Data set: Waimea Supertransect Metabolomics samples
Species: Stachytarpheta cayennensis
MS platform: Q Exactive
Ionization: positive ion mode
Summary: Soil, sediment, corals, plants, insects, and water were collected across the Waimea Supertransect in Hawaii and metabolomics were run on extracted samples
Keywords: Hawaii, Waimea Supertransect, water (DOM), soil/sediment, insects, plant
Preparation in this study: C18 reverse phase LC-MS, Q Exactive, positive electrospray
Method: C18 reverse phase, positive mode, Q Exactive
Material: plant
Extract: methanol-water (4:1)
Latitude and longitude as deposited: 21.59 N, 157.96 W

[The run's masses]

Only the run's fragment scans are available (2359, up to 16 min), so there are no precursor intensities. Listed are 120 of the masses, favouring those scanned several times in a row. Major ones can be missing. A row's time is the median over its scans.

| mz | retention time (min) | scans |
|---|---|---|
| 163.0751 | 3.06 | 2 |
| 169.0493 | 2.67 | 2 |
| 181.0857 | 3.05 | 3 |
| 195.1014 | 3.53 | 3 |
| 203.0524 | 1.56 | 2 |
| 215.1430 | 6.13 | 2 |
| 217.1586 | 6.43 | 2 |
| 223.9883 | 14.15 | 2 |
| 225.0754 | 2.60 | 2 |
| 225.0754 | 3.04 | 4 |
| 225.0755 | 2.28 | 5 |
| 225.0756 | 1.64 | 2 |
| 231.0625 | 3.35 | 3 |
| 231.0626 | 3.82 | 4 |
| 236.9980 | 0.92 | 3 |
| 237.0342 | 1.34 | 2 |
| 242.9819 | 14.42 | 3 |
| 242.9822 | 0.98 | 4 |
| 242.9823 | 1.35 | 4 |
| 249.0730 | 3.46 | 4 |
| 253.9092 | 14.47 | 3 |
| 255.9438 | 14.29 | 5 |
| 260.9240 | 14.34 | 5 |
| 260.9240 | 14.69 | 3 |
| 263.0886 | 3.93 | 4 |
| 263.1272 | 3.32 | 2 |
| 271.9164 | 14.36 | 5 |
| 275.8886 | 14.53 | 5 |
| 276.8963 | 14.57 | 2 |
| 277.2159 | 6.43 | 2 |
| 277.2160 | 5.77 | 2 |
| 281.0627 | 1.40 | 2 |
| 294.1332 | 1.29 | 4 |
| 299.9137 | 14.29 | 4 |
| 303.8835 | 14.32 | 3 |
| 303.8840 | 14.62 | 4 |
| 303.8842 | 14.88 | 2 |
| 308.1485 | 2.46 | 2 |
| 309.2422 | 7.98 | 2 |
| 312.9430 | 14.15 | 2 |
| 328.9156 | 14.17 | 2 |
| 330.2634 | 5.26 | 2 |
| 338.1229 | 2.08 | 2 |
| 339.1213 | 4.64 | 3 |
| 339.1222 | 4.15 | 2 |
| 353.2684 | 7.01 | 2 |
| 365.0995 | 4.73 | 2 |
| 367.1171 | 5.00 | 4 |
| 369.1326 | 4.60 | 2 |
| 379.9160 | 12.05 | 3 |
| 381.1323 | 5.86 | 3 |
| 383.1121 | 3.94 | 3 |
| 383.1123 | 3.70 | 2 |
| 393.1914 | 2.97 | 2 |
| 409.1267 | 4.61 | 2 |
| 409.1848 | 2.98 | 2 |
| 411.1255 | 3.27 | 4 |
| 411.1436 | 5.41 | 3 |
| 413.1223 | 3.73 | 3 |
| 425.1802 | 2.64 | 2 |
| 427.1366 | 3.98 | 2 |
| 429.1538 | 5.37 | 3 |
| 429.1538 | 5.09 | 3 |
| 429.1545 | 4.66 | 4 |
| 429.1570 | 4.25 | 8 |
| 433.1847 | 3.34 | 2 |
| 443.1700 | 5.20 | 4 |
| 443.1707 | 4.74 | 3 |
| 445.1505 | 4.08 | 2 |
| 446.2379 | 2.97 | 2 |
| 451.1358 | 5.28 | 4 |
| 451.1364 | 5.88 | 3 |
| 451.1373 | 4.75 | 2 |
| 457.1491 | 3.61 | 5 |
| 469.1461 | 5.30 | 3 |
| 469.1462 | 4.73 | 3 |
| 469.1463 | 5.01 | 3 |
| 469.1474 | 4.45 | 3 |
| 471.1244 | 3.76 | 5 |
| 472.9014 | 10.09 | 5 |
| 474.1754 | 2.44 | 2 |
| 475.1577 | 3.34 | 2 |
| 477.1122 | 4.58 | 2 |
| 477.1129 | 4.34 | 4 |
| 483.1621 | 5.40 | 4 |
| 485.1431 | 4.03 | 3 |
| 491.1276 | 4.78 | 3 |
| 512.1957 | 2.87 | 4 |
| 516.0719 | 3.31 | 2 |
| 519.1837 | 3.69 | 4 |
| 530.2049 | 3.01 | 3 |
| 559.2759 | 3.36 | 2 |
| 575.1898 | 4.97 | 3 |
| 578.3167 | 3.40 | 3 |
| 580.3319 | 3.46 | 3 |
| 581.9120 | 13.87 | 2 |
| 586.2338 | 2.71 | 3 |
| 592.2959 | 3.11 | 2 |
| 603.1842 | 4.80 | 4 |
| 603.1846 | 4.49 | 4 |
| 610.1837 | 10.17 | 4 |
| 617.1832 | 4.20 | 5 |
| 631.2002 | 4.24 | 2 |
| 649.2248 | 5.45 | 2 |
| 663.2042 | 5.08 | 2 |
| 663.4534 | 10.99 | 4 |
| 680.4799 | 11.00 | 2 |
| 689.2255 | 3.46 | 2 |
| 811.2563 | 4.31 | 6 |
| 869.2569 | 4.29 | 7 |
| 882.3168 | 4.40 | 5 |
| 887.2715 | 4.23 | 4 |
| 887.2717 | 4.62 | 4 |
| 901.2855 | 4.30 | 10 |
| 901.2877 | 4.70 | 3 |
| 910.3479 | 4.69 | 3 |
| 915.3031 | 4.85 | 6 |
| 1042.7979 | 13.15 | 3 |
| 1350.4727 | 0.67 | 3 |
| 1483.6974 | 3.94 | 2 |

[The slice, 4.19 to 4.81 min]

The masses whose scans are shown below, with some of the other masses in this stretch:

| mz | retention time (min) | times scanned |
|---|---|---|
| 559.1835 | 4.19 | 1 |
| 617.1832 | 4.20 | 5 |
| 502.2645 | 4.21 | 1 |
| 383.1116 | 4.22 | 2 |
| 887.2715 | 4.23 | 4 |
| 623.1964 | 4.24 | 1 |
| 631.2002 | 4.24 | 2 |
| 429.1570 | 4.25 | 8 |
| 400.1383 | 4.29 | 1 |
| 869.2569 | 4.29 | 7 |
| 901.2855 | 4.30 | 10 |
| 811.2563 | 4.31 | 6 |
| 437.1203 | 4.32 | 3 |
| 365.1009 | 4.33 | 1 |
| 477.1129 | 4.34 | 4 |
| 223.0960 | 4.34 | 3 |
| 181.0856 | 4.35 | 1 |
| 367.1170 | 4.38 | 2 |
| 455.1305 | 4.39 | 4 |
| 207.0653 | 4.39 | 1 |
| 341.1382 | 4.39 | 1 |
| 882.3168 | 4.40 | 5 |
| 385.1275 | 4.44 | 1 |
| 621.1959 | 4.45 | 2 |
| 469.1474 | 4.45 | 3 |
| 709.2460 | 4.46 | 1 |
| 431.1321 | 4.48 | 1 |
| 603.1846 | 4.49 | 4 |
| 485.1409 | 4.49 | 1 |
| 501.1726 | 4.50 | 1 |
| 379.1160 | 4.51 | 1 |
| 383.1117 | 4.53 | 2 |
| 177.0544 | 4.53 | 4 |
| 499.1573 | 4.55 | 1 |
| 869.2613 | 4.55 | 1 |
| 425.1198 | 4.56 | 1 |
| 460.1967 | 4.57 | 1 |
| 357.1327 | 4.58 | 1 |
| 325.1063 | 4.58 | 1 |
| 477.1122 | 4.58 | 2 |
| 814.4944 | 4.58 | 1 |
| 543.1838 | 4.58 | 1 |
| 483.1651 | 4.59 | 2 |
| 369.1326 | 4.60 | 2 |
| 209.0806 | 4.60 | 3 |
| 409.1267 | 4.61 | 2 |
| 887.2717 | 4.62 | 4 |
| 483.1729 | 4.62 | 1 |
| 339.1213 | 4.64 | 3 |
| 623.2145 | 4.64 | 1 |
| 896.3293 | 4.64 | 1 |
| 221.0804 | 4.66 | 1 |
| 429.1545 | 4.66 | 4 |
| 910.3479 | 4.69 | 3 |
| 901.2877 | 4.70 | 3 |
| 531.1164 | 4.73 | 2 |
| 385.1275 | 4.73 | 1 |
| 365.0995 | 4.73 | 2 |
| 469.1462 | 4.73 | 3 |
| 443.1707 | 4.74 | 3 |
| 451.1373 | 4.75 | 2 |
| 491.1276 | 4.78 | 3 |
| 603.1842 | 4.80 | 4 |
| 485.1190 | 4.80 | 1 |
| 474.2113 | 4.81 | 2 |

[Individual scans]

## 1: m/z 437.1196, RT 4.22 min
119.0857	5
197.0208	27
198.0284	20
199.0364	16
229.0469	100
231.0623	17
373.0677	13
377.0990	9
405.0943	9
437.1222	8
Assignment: Peaks explained: 231.0623 C11H12NaO4+, 229.0469 C11H10NaO4+, 197.0208 C10H6NaO3+. Likely formula C22H22O8 ([M+Na]+, ion C22H22NaO8+).

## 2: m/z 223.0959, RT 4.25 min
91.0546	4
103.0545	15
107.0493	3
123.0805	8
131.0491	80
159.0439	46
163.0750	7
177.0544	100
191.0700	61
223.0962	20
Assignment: Assigned ions: 191.0700 C11H11O3+, 177.0544 C10H9O3+, 159.0439 C10H7O2+, 131.0491 C9H7O+. Likely formula C12H14O4 ([M+H]+, ion C12H15O4+).
Candidates for C12H14O4 [M+H]+, with the chance of each: 0.06 dimethyl 2-benzylpropanedioate, COC(=O)C(Cc1ccccc1)C(=O)OC | 0.04 dimethyl 3,3a,6,6a-tetrahydropentalene-1,4-dicarboxylate, COC(=O)C1=CCC2C(C(=O)OC)=CCC12 | 0.90 not listed

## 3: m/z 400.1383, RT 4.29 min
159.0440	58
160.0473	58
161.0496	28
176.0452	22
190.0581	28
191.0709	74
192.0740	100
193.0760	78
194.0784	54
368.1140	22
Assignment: The ion is C21H22NO7+. Another ion of the same compound would help confirm this. Some main peaks are unassigned, so the spectrum may be mixed.

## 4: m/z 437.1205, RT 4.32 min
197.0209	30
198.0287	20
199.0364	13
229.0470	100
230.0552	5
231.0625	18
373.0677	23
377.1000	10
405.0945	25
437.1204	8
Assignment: Assigned product ions: 229.0470 C11H10NaO4+, 197.0209 C10H6NaO3+. Likely formula C22H22O8 ([M+Na]+, ion C22H22NaO8+).

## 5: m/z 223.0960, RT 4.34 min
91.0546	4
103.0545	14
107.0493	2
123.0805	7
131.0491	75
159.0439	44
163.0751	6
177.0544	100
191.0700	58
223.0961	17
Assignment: Fragment formulas: 191.0700 C11H11O3+, 177.0544 C10H9O3+, 159.0439 C10H7O2+, 131.0491 C9H7O+. The ion is C12H15O4+.

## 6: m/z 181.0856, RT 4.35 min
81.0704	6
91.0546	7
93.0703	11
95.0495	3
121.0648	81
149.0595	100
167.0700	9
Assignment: Fragment formulas: 167.0700 C9H11O3+, 149.0595 C9H9O2+, 121.0648 C8H9O+, 93.0703 C7H9+, 91.0546 C7H7+, 81.0704 C6H9+. The ion is C10H13O3+.

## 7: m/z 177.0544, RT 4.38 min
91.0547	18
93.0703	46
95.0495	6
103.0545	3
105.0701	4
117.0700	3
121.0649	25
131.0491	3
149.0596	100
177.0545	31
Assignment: Fragments: 149.0596 C9H9O2+, 121.0649 C8H9O+, 93.0703 C7H9+. The ion is C10H9O3+. Likely class: Benzofurans.

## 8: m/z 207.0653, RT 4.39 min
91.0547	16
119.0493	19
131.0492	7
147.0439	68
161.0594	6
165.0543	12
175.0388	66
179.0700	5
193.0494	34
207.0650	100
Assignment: Peaks explained: 193.0494 C10H9O4+, 175.0388 C10H7O3+, 147.0439 C9H7O2+, 119.0493 C8H7O+. The ion is C11H11O4+.

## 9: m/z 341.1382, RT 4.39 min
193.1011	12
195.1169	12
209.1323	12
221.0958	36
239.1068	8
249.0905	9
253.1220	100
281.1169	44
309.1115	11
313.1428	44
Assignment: Peaks explained: 313.1428 C19H21O4+, 281.1169 C18H17O3+, 253.1220 C17H17O2+, 221.0958 C16H13O+, 209.1323 C16H17+, 193.1011 C15H13+. The ion is C20H21O5+.

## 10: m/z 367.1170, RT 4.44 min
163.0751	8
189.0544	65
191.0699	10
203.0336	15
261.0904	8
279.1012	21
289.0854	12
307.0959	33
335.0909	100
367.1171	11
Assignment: Peaks explained: 335.0909 C20H15O5+, 307.0959 C19H15O4+, 189.0544 C11H9O3+. The ion is C21H19O6+.

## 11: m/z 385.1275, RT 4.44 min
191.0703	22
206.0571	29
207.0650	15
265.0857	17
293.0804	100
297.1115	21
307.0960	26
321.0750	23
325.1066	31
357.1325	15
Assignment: Assigned product ions: 325.1066 C19H17O5+, 293.0804 C18H13O4+. The ion is C21H21O7+.

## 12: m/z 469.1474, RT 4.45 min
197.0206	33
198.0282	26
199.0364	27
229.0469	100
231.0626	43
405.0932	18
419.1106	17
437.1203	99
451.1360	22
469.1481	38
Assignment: Best ion formula, uncertain: C23H26NaO9+. Another ion of the same compound would help confirm this.

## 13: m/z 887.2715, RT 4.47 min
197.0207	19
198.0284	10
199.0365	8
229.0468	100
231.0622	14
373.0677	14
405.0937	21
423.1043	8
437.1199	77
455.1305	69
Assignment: Fragments: 455.1305 C22H24NaO9+, 437.1199 C22H22NaO8+, 405.0937 C21H18NaO7+, 373.0677 C20H14NaO6+, 229.0468 C11H10NaO4+, 197.0207 C10H6NaO3+. Best ion formula, uncertain: C44H48NaO18+.

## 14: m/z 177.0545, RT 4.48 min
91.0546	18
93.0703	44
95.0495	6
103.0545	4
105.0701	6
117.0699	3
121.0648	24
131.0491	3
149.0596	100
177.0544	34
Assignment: The ion is C10H9O3+.

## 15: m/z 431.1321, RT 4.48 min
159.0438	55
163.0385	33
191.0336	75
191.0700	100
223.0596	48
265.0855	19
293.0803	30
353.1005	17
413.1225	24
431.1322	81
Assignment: Assigned product ions: 191.0700 C11H11O3+, 191.0336 C10H7O4+. The ion is C22H23O9+.

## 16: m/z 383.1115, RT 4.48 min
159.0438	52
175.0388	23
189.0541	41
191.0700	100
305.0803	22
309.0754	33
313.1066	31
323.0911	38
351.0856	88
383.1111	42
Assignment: Fragment formulas: 351.0856 C20H15O6+, 191.0700 C11H11O3+. The ion is C21H19O7+.

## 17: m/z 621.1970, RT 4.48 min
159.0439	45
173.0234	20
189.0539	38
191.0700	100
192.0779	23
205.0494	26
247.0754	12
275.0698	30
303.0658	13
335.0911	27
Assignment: Best ion formula, uncertain: C33H33O12+. Another ion of the same compound would help confirm this.

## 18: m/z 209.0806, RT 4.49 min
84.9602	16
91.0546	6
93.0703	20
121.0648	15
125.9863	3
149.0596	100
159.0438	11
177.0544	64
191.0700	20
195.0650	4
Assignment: Fragments: 191.0700 C11H11O3+, 177.0544 C10H9O3+, 149.0596 C9H9O2+, 93.0703 C7H9+. The ion is C11H13O4+.

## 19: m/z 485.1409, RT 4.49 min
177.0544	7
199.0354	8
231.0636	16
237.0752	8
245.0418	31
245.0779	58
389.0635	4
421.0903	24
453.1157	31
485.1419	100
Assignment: Fragment formulas: 453.1157 C22H22NaO9+, 245.0779 C12H14NaO4+, 245.0418 C11H10NaO5+. Likely formula C23H26O10 ([M+Na]+, ion C23H26NaO10+).

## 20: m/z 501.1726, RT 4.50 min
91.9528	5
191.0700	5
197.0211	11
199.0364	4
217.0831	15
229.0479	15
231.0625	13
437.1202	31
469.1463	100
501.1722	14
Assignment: Mass differences fit CH4O to 469.1463. Assigned ions: 469.1463 C23H26NaO9+, 231.0625 C11H12NaO4+, 229.0479 C11H10NaO4+, 217.0831 C11H14NaO3+, 197.0211 C10H6NaO3+, 191.0700 C11H11O3+. Likely formula C24H30O10 ([M+Na]+, ion C24H30NaO10+).

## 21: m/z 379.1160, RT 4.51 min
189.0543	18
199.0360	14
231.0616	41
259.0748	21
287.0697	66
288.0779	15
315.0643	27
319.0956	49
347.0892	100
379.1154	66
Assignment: Mass differences fit CH4O to 347.0892, C2H4O2 to 319.0956.

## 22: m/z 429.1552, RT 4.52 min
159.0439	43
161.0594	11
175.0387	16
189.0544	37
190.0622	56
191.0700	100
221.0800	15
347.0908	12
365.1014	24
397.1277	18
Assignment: Peaks explained: 397.1277 C22H21O7+, 365.1014 C21H17O6+, 191.0700 C11H11O3+, 189.0544 C11H9O3+, 175.0387 C10H7O3+, 159.0439 C10H7O2+. Likely formula C23H24O8 ([M+H]+, ion C23H25O8+).
Candidates for C23H24O8 [M+H]+, with the chance of each: 0.18 COC(=O)C=Cc1ccc(OCOc2ccc(C=CC(=O)OC)cc2OC)c(OC)c1 | 0.07 COC(=O)C=Cc1cc(OC)c2c(c1)C(C(=O)OC)C(c1ccc(OC)c(OC)c1)O2 | 0.75 not listed

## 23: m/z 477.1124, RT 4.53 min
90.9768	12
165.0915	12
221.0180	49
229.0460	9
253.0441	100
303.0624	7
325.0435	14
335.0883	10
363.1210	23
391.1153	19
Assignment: Small ions: 165.0915 C10H13O2+.

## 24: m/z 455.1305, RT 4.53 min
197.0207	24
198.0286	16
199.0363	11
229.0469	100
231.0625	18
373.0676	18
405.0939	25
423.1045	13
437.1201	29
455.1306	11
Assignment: Mass differences fit H2O to 437.1201, CH4O to 423.1045. Peaks explained: 437.1201 C22H22NaO8+, 231.0625 C11H12NaO4+, 229.0469 C11H10NaO4+, 197.0207 C10H6NaO3+. Best ion formula, uncertain: C22H24NaO9+.

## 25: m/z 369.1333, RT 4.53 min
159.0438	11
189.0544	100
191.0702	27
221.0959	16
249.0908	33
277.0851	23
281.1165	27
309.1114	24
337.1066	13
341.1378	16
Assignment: Peaks explained: 281.1165 C18H17O3+, 249.0908 C17H13O2+, 191.0702 C11H11O3+, 189.0544 C11H9O3+. The ion is C21H21O6+.

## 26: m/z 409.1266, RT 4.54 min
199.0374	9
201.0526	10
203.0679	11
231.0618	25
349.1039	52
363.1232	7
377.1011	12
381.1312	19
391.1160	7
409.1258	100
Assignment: Mass differences fit H2O to 391.1160, CO to 381.1312, CH4O to 377.1011. Assigned product ions: 381.1312 C20H22NaO6+, 349.1039 C19H18NaO5+, 203.0679 C10H12NaO3+, 201.0526 C10H10NaO3+. Best ion formula, uncertain: C21H22NaO7+.

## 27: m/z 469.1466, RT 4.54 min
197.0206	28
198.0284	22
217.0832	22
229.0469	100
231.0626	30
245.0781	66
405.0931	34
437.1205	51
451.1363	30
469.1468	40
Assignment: Mass differences fit H2O to 451.1363, CH4O to 437.1205. Best ion formula, uncertain: C23H26NaO9+. Possibly formed in the source.

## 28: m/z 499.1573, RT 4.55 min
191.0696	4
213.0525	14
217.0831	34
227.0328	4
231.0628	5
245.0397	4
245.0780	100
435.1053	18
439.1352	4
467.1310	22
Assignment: Mass differences fit CH4O to 467.1310. Assigned ions: 245.0780 C12H14NaO4+, 217.0831 C11H14NaO3+. Best ion formula, uncertain: C24H28NaO10+.

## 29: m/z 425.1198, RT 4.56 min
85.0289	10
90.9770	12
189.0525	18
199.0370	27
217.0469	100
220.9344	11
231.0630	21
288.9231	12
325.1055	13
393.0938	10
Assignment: Small ions: 85.0289 C4H5O2+. Formula candidates: C16H26O11P+ 0.47; C21H22NaO8+ 0.42.

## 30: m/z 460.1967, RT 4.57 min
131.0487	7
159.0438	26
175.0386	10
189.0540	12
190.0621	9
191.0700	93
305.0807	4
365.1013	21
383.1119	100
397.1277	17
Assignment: Likely formula C24H26O8 ([M+NH4]+, ion C24H30NO8+). A better scan would help confirm this.

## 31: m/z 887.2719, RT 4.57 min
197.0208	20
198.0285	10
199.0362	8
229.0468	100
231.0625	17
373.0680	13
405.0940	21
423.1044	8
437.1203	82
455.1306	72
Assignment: Fragments: 455.1306 C22H24NaO9+, 437.1203 C22H22NaO8+, 229.0468 C11H10NaO4+. Best ion formula, uncertain: C44H48NaO18+.

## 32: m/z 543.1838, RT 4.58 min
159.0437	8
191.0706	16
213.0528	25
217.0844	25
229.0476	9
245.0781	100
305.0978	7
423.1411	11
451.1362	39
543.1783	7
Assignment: Fragment formulas: 451.1362 C23H24NaO8+, 245.0781 C12H14NaO4+, 213.0528 C11H10NaO3+. Likely formula C26H32O11 ([M+Na]+, ion C26H32NaO11+).

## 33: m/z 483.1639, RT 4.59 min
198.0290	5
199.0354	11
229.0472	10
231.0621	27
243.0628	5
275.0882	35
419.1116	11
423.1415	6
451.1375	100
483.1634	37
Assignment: Mass differences fit CH4O to 451.1375. Best ion formula, uncertain: C24H28NaO9+. A better scan would help confirm this.

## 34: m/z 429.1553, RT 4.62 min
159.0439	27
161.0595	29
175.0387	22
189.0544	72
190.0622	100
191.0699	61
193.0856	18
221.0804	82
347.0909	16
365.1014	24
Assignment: Assigned ions: 221.0804 C12H13O4+, 191.0699 C11H11O3+, 189.0544 C11H9O3+. Likely formula C23H24O8 ([M+H]+, ion C23H25O8+).
Candidates for C23H24O8 [M+H]+, with the chance of each: 0.18 COC(=O)C=Cc1ccc(OCOc2ccc(C=CC(=O)OC)cc2OC)c(OC)c1 | 0.07 COC(=O)C=Cc1cc(OC)c2c(c1)C(C(=O)OC)C(c1ccc(OC)c(OC)c1)O2 | 0.75 not listed

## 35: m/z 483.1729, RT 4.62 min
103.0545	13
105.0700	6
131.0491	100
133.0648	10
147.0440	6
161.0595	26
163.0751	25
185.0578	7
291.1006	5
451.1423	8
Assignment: Small ions: 105.0700 C8H9+, 103.0545 C8H7+.

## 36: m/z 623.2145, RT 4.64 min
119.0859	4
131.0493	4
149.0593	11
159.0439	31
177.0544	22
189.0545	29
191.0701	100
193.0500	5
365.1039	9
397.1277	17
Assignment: Formula candidates: C37H32N2NaO6+ 0.10.

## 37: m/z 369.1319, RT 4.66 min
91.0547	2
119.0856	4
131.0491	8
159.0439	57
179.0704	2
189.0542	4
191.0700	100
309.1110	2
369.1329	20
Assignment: Assigned ions: 191.0700 C11H11O3+, 159.0439 C10H7O2+. Likely formula C21H20O6 ([M+H]+, ion C21H21O6+).

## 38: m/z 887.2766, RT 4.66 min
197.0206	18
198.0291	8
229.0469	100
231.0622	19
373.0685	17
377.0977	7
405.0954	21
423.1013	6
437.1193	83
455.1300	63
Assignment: Fragment formulas: 405.0954 C21H18NaO7+, 229.0469 C11H10NaO4+. Best ion formula, uncertain: C44H48NaO18+.

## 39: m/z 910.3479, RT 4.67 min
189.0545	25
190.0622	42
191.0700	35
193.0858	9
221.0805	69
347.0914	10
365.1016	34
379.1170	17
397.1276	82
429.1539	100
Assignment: Best ion formula, uncertain: C46H56NO18+. Another ion of the same compound would help confirm this.

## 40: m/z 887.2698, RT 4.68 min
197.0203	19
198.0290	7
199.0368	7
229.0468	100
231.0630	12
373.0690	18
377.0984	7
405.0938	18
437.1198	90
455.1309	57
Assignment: Best ion formula, uncertain: C44H48NaO18+.

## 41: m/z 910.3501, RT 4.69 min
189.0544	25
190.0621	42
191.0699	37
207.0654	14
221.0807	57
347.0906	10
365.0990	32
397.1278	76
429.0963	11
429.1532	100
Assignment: Best ion formula, uncertain: C46H56NO18+. Another ion of the same compound would help confirm this.

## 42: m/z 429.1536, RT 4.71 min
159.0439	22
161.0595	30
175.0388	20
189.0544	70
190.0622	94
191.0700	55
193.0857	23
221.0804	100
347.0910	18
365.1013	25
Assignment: Fragments: 221.0804 C12H13O4+, 191.0700 C11H11O3+, 189.0544 C11H9O3+. Likely formula C23H24O8 ([M+H]+, ion C23H25O8+).
Candidates for C23H24O8 [M+H]+, with the chance of each: 0.18 COC(=O)C=Cc1ccc(OCOc2ccc(C=CC(=O)OC)cc2OC)c(OC)c1 | 0.07 COC(=O)C=Cc1cc(OC)c2c(c1)C(C(=O)OC)C(c1ccc(OC)c(OC)c1)O2 | 0.75 not listed

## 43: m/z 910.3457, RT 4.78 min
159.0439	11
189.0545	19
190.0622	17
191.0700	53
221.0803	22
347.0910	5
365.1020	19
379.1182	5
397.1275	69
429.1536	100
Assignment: Best ion formula, uncertain: C46H56NO18+. Another ion of the same compound would help confirm this.

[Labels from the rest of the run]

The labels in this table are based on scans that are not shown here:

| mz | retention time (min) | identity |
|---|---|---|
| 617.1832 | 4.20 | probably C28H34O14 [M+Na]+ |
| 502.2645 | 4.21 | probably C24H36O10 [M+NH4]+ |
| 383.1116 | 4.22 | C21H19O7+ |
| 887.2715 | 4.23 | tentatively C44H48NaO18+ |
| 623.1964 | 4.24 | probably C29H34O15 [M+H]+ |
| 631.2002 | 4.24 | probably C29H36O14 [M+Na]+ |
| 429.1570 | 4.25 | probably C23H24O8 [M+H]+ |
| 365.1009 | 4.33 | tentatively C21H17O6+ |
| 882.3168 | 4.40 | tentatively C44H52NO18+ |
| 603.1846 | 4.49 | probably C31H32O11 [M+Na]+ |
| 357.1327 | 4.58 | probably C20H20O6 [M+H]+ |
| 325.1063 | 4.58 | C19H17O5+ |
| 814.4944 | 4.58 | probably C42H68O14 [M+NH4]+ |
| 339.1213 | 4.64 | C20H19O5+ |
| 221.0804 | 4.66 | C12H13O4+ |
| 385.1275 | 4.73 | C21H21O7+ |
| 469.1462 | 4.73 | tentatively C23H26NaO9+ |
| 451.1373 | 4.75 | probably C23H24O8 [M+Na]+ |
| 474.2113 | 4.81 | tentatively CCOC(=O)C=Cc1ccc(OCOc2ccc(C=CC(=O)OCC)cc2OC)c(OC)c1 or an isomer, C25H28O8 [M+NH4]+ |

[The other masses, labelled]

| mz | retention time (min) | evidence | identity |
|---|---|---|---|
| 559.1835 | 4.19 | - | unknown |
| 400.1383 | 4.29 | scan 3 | probably C21H22NO7+ (the spectrum may be mixed) |
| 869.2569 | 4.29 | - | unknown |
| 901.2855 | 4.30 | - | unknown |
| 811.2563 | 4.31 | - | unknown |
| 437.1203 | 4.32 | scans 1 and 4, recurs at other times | probably C22H22O8 [M+Na]+ (perhaps background, or a peak's tail) |
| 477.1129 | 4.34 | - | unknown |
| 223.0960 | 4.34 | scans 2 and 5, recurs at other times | probably C12H14O4 [M+H]+ (perhaps background, or a peak's tail) |
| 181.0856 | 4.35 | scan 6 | C10H13O3+ |
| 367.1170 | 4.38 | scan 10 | C21H19O6+ |
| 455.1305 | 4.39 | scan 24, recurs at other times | tentatively C22H24NaO9+ (perhaps background, or a peak's tail) |
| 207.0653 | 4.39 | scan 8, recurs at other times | C11H11O4+ (perhaps background, or a peak's tail) |
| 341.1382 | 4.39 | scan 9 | C20H21O5+ |
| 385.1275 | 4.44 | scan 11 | C21H21O7+ |
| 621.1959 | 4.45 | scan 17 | tentatively C33H33O12+ |
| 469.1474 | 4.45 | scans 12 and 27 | tentatively C23H26NaO9+ |
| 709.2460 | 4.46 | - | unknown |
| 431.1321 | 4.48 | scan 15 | C22H23O9+ |
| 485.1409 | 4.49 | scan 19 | probably C23H26O10 [M+Na]+ |
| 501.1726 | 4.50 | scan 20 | probably C24H30O10 [M+Na]+ |
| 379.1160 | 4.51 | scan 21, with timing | probably [M+Na]+ of the molecule that gives 357.1327 (C20H20O6) |
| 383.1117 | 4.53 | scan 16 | C21H19O7+ |
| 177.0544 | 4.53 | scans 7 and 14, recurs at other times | C10H9O3+ (perhaps background, or a peak's tail) |
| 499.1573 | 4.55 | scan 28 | tentatively C24H28NaO10+ |
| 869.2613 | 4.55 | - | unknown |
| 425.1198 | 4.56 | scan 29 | unknown |
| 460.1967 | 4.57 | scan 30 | probably C24H26O8 [M+NH4]+ |
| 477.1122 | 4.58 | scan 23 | unknown |
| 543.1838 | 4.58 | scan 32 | probably C26H32O11 [M+Na]+ |
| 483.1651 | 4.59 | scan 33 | tentatively C24H28NaO9+ |
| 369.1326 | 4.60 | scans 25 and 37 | probably C21H20O6 [M+H]+ |
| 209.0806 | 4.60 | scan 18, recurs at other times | C11H13O4+ (perhaps background, or a peak's tail) |
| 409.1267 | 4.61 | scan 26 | tentatively C21H22NaO7+ |
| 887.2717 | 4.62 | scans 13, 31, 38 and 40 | tentatively C44H48NaO18+ |
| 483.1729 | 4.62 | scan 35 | unknown |
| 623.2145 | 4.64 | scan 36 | unknown |
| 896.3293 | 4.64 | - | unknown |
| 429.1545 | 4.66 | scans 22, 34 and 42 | probably C23H24O8 [M+H]+ |
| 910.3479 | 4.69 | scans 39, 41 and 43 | tentatively C46H56NO18+ |
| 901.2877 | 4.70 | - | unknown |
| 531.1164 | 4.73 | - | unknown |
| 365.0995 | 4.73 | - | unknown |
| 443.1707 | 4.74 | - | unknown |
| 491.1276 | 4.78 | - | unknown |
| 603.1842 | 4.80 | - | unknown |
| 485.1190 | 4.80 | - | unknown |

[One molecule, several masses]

- At 4.58 min, 2 masses probably come from one molecule, C20H20O6: 357.1327 [M+H]+ and 379.1160 [M+Na]+.